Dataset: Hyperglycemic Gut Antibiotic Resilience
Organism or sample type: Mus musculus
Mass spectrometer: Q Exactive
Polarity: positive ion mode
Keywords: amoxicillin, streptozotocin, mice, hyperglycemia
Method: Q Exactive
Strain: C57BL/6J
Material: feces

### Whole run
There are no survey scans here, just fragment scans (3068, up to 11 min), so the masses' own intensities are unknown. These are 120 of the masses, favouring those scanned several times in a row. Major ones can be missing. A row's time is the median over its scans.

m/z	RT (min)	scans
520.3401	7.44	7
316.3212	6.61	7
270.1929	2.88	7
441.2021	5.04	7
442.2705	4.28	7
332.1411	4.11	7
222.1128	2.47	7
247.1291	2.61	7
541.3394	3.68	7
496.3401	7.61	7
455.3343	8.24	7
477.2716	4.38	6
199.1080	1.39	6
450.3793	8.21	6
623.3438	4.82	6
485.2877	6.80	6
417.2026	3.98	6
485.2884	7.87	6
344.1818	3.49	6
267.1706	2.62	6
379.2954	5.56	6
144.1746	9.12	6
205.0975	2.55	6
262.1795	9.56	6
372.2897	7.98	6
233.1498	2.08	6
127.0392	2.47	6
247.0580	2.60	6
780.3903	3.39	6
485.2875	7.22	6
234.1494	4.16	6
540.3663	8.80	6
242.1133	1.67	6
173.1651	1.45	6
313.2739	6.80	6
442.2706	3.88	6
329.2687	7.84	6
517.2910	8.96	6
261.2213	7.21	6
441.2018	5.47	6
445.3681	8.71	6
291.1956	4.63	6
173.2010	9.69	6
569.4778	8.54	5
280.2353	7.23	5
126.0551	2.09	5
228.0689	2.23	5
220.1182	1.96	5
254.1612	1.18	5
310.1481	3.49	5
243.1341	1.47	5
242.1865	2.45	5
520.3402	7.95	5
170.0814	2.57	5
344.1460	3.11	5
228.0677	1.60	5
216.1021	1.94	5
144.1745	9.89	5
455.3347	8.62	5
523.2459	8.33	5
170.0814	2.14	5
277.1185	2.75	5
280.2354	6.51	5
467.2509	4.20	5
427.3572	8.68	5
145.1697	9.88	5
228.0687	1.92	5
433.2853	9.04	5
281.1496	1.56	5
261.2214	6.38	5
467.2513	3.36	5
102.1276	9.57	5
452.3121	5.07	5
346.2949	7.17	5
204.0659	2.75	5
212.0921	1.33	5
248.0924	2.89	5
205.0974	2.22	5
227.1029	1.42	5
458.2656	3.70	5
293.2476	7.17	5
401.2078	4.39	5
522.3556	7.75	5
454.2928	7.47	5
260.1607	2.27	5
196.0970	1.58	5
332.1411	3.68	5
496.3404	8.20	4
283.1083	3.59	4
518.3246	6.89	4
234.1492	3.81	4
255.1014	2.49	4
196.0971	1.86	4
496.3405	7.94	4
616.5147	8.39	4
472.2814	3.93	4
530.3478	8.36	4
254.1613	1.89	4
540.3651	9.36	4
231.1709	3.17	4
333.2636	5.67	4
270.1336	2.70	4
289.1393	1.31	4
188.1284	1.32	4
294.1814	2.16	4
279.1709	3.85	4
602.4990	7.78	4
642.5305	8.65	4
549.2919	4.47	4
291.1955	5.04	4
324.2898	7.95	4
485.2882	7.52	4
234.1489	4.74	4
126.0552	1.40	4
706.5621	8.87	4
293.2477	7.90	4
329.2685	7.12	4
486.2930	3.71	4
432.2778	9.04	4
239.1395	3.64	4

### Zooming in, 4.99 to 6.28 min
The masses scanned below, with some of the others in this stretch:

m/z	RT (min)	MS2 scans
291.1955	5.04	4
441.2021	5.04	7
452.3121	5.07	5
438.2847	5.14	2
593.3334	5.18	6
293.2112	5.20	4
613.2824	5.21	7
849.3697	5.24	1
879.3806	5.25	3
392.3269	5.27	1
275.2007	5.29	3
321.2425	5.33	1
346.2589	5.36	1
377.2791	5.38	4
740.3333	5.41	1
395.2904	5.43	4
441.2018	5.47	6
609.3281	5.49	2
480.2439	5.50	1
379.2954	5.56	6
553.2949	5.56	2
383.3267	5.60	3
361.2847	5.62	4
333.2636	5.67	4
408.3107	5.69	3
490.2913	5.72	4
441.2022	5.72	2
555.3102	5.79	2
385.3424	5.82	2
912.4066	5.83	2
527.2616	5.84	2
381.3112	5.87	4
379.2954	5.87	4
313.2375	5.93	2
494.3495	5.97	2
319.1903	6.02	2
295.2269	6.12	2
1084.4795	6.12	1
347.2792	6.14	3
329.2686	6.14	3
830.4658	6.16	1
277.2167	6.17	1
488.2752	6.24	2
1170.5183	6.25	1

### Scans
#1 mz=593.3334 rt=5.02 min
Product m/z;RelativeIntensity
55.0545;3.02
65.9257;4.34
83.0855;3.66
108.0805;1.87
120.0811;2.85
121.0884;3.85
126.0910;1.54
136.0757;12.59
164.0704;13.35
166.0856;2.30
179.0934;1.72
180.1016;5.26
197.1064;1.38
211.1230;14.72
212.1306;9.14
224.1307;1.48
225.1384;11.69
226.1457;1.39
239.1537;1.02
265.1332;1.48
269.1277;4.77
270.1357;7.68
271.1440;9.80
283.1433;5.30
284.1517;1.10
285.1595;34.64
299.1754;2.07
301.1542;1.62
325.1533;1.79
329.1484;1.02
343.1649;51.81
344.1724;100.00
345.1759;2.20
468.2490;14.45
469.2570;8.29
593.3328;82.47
C33H45N4O6+; most likely C33H44N4O6 as [M+H]+. No structure assigned. Likely class: Tetrapyrroles and derivatives.
Ranked candidates for C33H44N4O6 [M+H]+:
  CCC1=C(C)C(CC2=NC(=Cc3[nH]c(CC4NC(=O)C(C)C4CC)c(C)c3CCC(=O)O)C(CCC(=O)O)=C2C)NC1=O (in silico) 0.17
  something else 0.83
Assigned peaks:
  593.3328 C33H45N4O6+ (precursor)
  468.2490 C26H34N3O5+
  344.1724 C19H24N2O4+•
  343.1649 C19H23N2O4+
  285.1595 C17H21N2O2+
  283.1433 C17H19N2O2+
  271.1440 C16H19N2O2+
  269.1277 C16H17N2O2+
  225.1384 C15H17N2+
  211.1230 C14H15N2+
  180.1016 C10H14NO2+
  164.0704 C9H10NO2+
  136.0757 C8H10NO+

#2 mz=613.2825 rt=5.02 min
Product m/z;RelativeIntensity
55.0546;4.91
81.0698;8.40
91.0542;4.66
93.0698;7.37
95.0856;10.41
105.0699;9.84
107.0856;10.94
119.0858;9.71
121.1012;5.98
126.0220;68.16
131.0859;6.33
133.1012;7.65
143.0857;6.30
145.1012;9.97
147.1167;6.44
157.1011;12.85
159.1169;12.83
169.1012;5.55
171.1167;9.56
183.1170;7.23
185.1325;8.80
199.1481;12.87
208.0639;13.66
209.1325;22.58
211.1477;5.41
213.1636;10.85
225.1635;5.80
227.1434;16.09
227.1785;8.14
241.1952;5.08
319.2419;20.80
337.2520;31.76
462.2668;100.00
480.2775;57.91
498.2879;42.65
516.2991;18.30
The ion is C26H49N2O10S2+. Likely class: Steroids and steroid derivatives.
Assigned peaks:
  516.2991 C26H46NO7S+ loss of H3NO3S
  241.1952 C18H25+
  227.1785 C17H23+
  227.1434 C16H19O+
  225.1635 C17H21+
  213.1636 C16H21+
  211.1477 C16H19+
  208.0639 C7H14NO4S+
  199.1481 C15H19+
  185.1325 C14H17+
  183.1170 C14H15+
  171.1167 C13H15+
  169.1012 C13H13+
  159.1169 C12H15+
  157.1011 C12H13+
  147.1167 C11H15+
  145.1012 C11H13+
  143.0857 C11H11+
  133.1012 C10H13+
  131.0859 C10H11+
  126.0220 C2H8NO3S+
  121.1012 C9H13+
  119.0858 C9H11+
  107.0856 C8H11+
  105.0699 C8H9+
  95.0856 C7H11+
  93.0698 C7H9+
  91.0542 C7H7+
  81.0698 C6H9+
  55.0546 C4H7+

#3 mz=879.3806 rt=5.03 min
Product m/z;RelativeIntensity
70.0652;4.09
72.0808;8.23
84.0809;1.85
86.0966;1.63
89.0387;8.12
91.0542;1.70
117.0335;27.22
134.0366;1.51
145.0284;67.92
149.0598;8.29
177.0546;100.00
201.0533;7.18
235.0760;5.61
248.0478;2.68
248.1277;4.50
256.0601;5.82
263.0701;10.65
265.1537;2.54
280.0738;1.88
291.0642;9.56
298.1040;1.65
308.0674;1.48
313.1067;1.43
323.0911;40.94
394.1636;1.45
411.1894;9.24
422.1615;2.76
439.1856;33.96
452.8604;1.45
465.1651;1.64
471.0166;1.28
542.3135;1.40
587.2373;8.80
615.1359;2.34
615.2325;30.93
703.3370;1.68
C48H55N4O12+; most likely C48H54N4O12 as [M+H]+. No structure assigned.
Assigned peaks:
  615.2325 C34H35N2O9+
  587.2373 C33H35N2O8+
  439.1856 C24H27N2O6+
  323.0911 C19H15O5+
  291.0642 C18H11O4+
  263.0701 C17H11O3+
  256.0601 C14H10NO4+
  248.1277 C14H18NO3+
  235.0760 C16H11O2+
  177.0546 C10H9O3+
  149.0598 C9H9O2+
  145.0284 C9H5O2+
  117.0335 C8H5O+
  89.0387 C7H5+
  72.0808 C4H10N+
  70.0652 C4H8N+

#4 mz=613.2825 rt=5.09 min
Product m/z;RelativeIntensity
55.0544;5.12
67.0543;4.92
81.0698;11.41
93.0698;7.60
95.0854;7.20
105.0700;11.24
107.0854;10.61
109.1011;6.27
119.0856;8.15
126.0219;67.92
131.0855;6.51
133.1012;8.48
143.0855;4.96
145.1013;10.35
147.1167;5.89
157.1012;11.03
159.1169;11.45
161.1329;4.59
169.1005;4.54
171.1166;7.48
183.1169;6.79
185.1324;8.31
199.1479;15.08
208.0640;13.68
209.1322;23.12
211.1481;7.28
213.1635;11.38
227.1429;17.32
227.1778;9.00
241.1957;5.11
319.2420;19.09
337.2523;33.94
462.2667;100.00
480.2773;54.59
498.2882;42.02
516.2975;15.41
The ion is C26H49N2O10S2+. Likely class: Steroids and steroid derivatives.
Assigned peaks:
  516.2975 C26H46NO7S+ loss of H3NO3S
  241.1957 C18H25+
  227.1429 C16H19O+
  213.1635 C16H21+
  211.1481 C16H19+
  208.0640 C7H14NO4S+
  199.1479 C15H19+
  185.1324 C14H17+
  183.1169 C14H15+
  171.1166 C13H15+
  169.1005 C13H13+
  161.1329 C12H17+
  159.1169 C12H15+
  157.1012 C12H13+
  147.1167 C11H15+
  145.1013 C11H13+
  143.0855 C11H11+
  133.1012 C10H13+
  131.0855 C10H11+
  126.0219 C2H8NO3S+
  119.0856 C9H11+
  109.1011 C8H13+
  107.0854 C8H11+
  105.0700 C8H9+
  95.0854 C7H11+
  93.0698 C7H9+
  81.0698 C6H9+
  67.0543 C5H7+
  55.0544 C4H7+

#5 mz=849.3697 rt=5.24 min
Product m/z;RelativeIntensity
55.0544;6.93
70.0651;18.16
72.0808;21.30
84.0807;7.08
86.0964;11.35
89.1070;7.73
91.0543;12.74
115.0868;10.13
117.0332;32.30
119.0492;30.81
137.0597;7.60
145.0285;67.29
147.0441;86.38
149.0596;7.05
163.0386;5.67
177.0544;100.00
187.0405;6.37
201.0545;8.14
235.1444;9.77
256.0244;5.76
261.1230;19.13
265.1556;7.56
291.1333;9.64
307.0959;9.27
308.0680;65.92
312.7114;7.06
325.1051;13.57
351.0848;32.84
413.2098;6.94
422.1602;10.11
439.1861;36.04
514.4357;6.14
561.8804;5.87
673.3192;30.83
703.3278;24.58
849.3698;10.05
C47H53N4O11+; most likely C47H52N4O11 as [M+H]+. No structure assigned.
Assigned peaks:
  849.3698 C47H53N4O11+ (precursor)
  673.3192 C44H41N4O3+
  439.1861 C24H27N2O6+
  422.1602 C24H24NO6+
  351.0848 C18H13N3O5+•
  325.1051 C17H15N3O4+•
  307.0959 C19H15O4+
  291.1333 C15H19N2O4+
  265.1556 C14H21N2O3+
  261.1230 C14H17N2O3+
  235.1444 C13H19N2O2+
  201.0545 C12H9O3+
  177.0544 C10H9O3+
  163.0386 C9H7O3+
  149.0596 C9H9O2+
  147.0441 C9H7O2+
  145.0285 C9H5O2+
  137.0597 C8H9O2+
  119.0492 C8H7O+
  117.0332 C8H5O+
  115.0868 C5H11N2O+
  91.0543 C7H7+
  89.1070 C4H13N2+
  86.0964 C5H12N+
  84.0807 C5H10N+
  72.0808 C4H10N+
  70.0651 C4H8N+
  55.0544 C4H7+

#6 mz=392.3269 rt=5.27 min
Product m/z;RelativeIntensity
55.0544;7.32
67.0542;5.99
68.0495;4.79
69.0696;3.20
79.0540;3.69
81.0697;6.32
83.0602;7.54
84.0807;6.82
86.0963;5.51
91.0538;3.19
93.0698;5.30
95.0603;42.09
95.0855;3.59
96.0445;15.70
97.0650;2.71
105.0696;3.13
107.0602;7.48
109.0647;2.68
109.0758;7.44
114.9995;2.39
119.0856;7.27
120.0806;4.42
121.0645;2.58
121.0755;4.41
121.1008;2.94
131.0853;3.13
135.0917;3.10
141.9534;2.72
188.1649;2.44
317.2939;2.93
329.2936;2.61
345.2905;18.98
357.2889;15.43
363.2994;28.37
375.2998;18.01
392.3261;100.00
Best ion formula, uncertain: C23H42N3O2+.
Assigned peaks:
  392.3261 C23H42N3O2+ (precursor)
  375.2998 C23H39N2O2+ loss of NH3
  363.2994 C22H39N2O2+ loss of CH3N
  357.2889 C23H37N2O+ loss of H2O + NH3
  345.2905 C22H37N2O+ loss of CH5NO
  317.2939 C21H37N2+ loss of C2H5NO2
  188.1649 C10H22NO2+
  135.0917 C8H11N2+
  131.0853 C10H11+
  121.1008 C9H13+
  121.0755 C7H9N2+
  121.0645 C8H9O+
  120.0806 C8H10N+
  119.0856 C9H11+
  109.0758 C6H9N2+
  109.0647 C7H9O+
  107.0602 C6H7N2+
  105.0696 C8H9+
  96.0445 C5H6NO+
  95.0855 C7H11+
  95.0603 C5H7N2+
  93.0698 C7H9+
  91.0538 C7H7+
  86.0963 C5H12N+
  84.0807 C5H10N+
  83.0602 C4H7N2+
  81.0697 C6H9+
  79.0540 C6H7+
  69.0696 C5H9+
  68.0495 C4H6N+
  67.0542 C5H7+
  55.0544 C4H7+

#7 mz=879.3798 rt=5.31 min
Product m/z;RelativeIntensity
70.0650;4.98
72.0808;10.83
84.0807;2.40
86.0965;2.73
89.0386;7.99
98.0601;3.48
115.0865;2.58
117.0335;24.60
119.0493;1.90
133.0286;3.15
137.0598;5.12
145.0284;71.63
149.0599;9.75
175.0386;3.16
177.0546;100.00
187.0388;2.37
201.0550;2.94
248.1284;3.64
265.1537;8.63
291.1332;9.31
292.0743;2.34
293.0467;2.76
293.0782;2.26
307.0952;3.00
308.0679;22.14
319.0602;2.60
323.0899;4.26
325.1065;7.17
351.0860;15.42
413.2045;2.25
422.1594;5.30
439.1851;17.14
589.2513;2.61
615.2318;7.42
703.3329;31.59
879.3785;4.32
C48H55N4O12+; most likely C48H54N4O12 as [M+H]+. No structure assigned.
Ranked candidates for C48H54N4O12 [M+H]+:
  COc1cc(C=CC(=O)NCCCCNC(=O)C=Cc2cc(OC)c3c(c2)C(C(=O)NCCCCNC(=O)C=Cc2ccc(O)c(OC)c2)C(c2ccc(O)c(OC)c2)O3)ccc1O (in silico) 0.14
  something else 0.86
Assigned peaks:
  879.3785 C48H55N4O12+ (precursor)
  703.3329 C38H47N4O9+
  439.1851 C24H27N2O6+
  422.1594 C24H24NO6+
  351.0860 C20H15O6+
  325.1065 C19H17O5+
  308.0679 C18H12O5+•
  291.1332 C15H19N2O4+
  265.1537 C14H21N2O3+
  177.0546 C10H9O3+
  149.0599 C9H9O2+
  145.0284 C9H5O2+
  137.0598 C8H9O2+
  117.0335 C8H5O+
  89.0386 C7H5+
  72.0808 C4H10N+
  70.0650 C4H8N+

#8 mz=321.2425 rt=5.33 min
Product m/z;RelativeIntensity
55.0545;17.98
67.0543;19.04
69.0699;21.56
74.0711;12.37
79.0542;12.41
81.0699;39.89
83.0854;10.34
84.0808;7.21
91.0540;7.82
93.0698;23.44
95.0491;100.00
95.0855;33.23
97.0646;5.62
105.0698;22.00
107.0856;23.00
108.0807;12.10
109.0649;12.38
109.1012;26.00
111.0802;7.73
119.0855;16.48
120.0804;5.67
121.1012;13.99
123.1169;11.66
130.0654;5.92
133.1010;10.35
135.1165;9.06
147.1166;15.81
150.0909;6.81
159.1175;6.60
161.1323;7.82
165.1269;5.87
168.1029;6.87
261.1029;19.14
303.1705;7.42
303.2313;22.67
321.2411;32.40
The ion is C20H33O3+.
Assigned peaks:
  321.2411 C20H33O3+ (precursor)
  303.2313 C20H31O2+ loss of H2O
  165.1269 C11H17O+
  161.1323 C12H17+
  159.1175 C12H15+
  147.1166 C11H15+
  135.1165 C10H15+
  133.1010 C10H13+
  123.1169 C9H15+
  121.1012 C9H13+
  119.0855 C9H11+
  111.0802 C7H11O+
  109.1012 C8H13+
  109.0649 C7H9O+
  107.0856 C8H11+
  105.0698 C8H9+
  97.0646 C6H9O+
  95.0855 C7H11+
  95.0491 C6H7O+
  93.0698 C7H9+
  91.0540 C7H7+
  83.0854 C6H11+
  81.0699 C6H9+
  79.0542 C6H7+
  69.0699 C5H9+
  67.0543 C5H7+
  55.0545 C4H7+

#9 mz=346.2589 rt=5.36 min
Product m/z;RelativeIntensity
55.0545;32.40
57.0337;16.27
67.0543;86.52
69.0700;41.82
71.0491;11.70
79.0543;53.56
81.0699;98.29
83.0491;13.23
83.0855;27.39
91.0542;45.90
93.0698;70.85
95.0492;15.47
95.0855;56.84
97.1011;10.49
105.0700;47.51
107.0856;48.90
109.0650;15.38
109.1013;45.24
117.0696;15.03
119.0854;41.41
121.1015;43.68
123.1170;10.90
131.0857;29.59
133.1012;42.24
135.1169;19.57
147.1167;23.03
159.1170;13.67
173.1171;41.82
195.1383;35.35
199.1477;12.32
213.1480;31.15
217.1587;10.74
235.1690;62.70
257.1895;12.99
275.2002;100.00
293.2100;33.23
C18H36NO5+; most likely C18H32O5 as [M+NH4]+. No structure assigned.
Assigned peaks:
  293.2100 C18H29O3+ loss of 2 H2O + NH3
  275.2002 C18H27O2+
  257.1895 C18H25O+
  235.1690 C15H23O2+
  217.1587 C15H21O+
  213.1480 C12H21O3+
  199.1477 C15H19+
  173.1171 C9H17O3+
  159.1170 C12H15+
  147.1167 C11H15+
  135.1169 C10H15+
  133.1012 C10H13+
  131.0857 C10H11+
  123.1170 C9H15+
  121.1015 C9H13+
  119.0854 C9H11+
  117.0696 C9H9+
  109.1013 C8H13+
  109.0650 C7H9O+
  107.0856 C8H11+
  105.0700 C8H9+
  97.1011 C7H13+
  95.0855 C7H11+
  95.0492 C6H7O+
  93.0698 C7H9+
  91.0542 C7H7+
  83.0855 C6H11+
  83.0491 C5H7O+
  81.0699 C6H9+
  79.0543 C6H7+
  71.0491 C4H7O+
  69.0700 C5H9+
  67.0543 C5H7+
  57.0337 C3H5O+
  55.0545 C4H7+

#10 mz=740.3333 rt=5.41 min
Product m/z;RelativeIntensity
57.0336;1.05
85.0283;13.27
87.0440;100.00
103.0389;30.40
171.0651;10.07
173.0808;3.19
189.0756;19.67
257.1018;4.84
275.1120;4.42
Formula only (level 4): C32H50O18, [M+NH4]+.
Assigned peaks:
  275.1120 C12H19O7+
  257.1018 C12H17O6+
  189.0756 C8H13O5+
  171.0651 C8H11O4+
  103.0389 C4H7O3+
  87.0440 C4H7O2+
  85.0283 C4H5O2+

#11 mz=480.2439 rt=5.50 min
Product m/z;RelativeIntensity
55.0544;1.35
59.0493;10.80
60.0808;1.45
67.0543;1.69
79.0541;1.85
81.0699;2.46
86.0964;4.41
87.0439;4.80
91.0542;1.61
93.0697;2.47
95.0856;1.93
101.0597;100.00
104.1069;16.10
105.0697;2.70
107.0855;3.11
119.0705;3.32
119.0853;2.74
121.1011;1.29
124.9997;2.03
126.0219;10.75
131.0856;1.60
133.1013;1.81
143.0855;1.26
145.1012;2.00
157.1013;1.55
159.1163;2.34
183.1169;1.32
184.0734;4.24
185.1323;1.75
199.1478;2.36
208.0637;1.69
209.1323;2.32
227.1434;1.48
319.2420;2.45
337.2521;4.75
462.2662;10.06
Low-mass fragments fit 104.1069 C5H14NO+, 101.0597 C5H9O2+, 59.0493 C3H7O+.

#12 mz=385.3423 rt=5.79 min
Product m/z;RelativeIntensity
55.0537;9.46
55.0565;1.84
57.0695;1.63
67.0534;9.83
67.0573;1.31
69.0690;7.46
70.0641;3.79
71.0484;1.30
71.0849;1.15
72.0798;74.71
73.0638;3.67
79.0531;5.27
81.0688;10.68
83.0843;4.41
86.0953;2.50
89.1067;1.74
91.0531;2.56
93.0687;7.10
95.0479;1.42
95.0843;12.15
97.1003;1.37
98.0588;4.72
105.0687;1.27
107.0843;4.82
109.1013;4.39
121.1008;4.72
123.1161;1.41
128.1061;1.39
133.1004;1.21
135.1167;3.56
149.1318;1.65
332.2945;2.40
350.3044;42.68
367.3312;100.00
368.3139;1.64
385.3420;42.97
C22H45N2O3+; most likely C22H44N2O3 as [M+H]+. No structure assigned. A better scan would help confirm this.
Assigned peaks:
  385.3420 C22H45N2O3+ (precursor)
  367.3312 C22H43N2O2+ loss of H2O
  350.3044 C22H40NO2+ loss of H2O + NH3
  121.1008 C9H13+
  109.1013 C8H13+
  72.0798 C4H10N+
  69.0690 C5H9+
  67.0534 C5H7+
  55.0537 C4H7+

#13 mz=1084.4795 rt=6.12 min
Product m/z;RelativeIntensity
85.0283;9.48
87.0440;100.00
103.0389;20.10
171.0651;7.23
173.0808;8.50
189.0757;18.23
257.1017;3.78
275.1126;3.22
Low-mass fragments fit 173.0808 C8H13O4+, 103.0389 C4H7O3+, 87.0440 C4H7O2+, 85.0283 C4H5O2+.

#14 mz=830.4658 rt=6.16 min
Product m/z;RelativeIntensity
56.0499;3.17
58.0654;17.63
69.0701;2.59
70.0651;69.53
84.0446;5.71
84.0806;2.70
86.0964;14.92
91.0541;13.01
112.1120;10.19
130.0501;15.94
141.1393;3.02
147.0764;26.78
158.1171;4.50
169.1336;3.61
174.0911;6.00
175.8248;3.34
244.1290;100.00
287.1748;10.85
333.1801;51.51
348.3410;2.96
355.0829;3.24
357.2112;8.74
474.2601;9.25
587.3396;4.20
Low-mass fragments fit 147.0764 C5H11N2O3+, 130.0501 C5H8NO3+, 112.1120 C7H14N+, 91.0541 C7H7+, 86.0964 C5H12N+, 84.0446 C4H6NO+, 70.0651 C4H8N+, 58.0654 C3H8N+.

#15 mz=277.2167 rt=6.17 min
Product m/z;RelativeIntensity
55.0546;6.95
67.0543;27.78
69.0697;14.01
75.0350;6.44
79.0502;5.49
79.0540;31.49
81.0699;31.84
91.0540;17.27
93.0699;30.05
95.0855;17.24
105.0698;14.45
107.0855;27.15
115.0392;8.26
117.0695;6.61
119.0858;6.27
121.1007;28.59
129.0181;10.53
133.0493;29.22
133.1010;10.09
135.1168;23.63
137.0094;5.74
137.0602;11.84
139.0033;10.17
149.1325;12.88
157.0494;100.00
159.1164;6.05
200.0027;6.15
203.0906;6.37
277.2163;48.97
The ion is C18H29O2+.
Assigned peaks:
  277.2163 C18H29O2+ (precursor)
  159.1164 C12H15+
  149.1325 C11H17+
  137.0602 C8H9O2+
  135.1168 C10H15+
  133.1010 C10H13+
  121.1007 C9H13+
  119.0858 C9H11+
  117.0695 C9H9+
  107.0855 C8H11+
  105.0698 C8H9+
  95.0855 C7H11+
  93.0699 C7H9+
  91.0540 C7H7+
  81.0699 C6H9+
  79.0540 C6H7+
  69.0697 C5H9+
  67.0543 C5H7+
  55.0546 C4H7+

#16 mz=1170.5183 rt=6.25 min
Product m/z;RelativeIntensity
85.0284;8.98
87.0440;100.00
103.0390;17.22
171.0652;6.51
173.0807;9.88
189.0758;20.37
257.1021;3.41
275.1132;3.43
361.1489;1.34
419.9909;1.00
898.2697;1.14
Low-mass fragments fit 171.0652 C8H11O4+, 103.0390 C4H7O3+, 87.0440 C4H7O2+, 85.0284 C4H5O2+.

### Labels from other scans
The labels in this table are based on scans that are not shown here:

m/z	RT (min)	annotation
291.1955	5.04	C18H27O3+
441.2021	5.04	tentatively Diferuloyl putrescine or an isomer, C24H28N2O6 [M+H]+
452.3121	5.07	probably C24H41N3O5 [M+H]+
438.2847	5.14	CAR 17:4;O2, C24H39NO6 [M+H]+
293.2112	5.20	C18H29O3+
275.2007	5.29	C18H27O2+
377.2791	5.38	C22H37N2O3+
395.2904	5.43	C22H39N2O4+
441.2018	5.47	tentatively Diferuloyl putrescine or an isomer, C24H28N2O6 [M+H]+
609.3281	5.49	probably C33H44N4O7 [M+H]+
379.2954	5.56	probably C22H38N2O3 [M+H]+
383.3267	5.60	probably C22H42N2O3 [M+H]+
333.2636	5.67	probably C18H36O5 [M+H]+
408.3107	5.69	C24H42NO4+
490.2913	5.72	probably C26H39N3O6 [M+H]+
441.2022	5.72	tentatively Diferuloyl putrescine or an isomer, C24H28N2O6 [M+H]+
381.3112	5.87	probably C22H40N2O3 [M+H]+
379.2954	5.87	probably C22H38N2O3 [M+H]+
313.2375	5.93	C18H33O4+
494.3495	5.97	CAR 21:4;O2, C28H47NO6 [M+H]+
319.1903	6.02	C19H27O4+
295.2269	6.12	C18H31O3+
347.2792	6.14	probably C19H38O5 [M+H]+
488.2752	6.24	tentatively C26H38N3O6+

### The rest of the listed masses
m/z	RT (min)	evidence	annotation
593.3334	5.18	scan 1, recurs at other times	probably C33H44N4O6 [M+H]+ (perhaps background, or a peak's tail)
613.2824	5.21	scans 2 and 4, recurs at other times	C26H49N2O10S2+ (perhaps background, or a peak's tail)
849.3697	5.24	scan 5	probably C47H52N4O11 [M+H]+
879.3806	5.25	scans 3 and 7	probably C48H54N4O12 [M+H]+
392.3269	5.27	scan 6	tentatively C23H42N3O2+
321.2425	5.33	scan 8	C20H33O3+
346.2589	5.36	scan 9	probably C18H32O5 [M+NH4]+
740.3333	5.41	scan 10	probably C32H50O18 [M+NH4]+
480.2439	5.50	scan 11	no label
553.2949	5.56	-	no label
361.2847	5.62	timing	probably [M+H-H2O]+ of the molecule that gives 379.2954 (C22H38N2O3)
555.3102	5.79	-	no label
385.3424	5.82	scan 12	probably C22H44N2O3 [M+H]+
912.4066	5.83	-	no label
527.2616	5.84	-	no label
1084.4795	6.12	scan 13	no label
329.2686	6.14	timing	probably [M+H-H2O]+ of the molecule that gives 347.2792 (C19H38O5)
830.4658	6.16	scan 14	no label
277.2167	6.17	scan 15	C18H29O2+
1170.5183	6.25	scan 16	no label

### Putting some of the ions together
- At 5.56 min, 2 masses probably come from one molecule, C22H38N2O3: 379.2954 [M+H]+ and 361.2847 [M+H-H2O]+.
- At 6.14 min, 2 masses probably come from one molecule, C19H38O5: 347.2792 [M+H]+ and 329.2686 [M+H-H2O]+.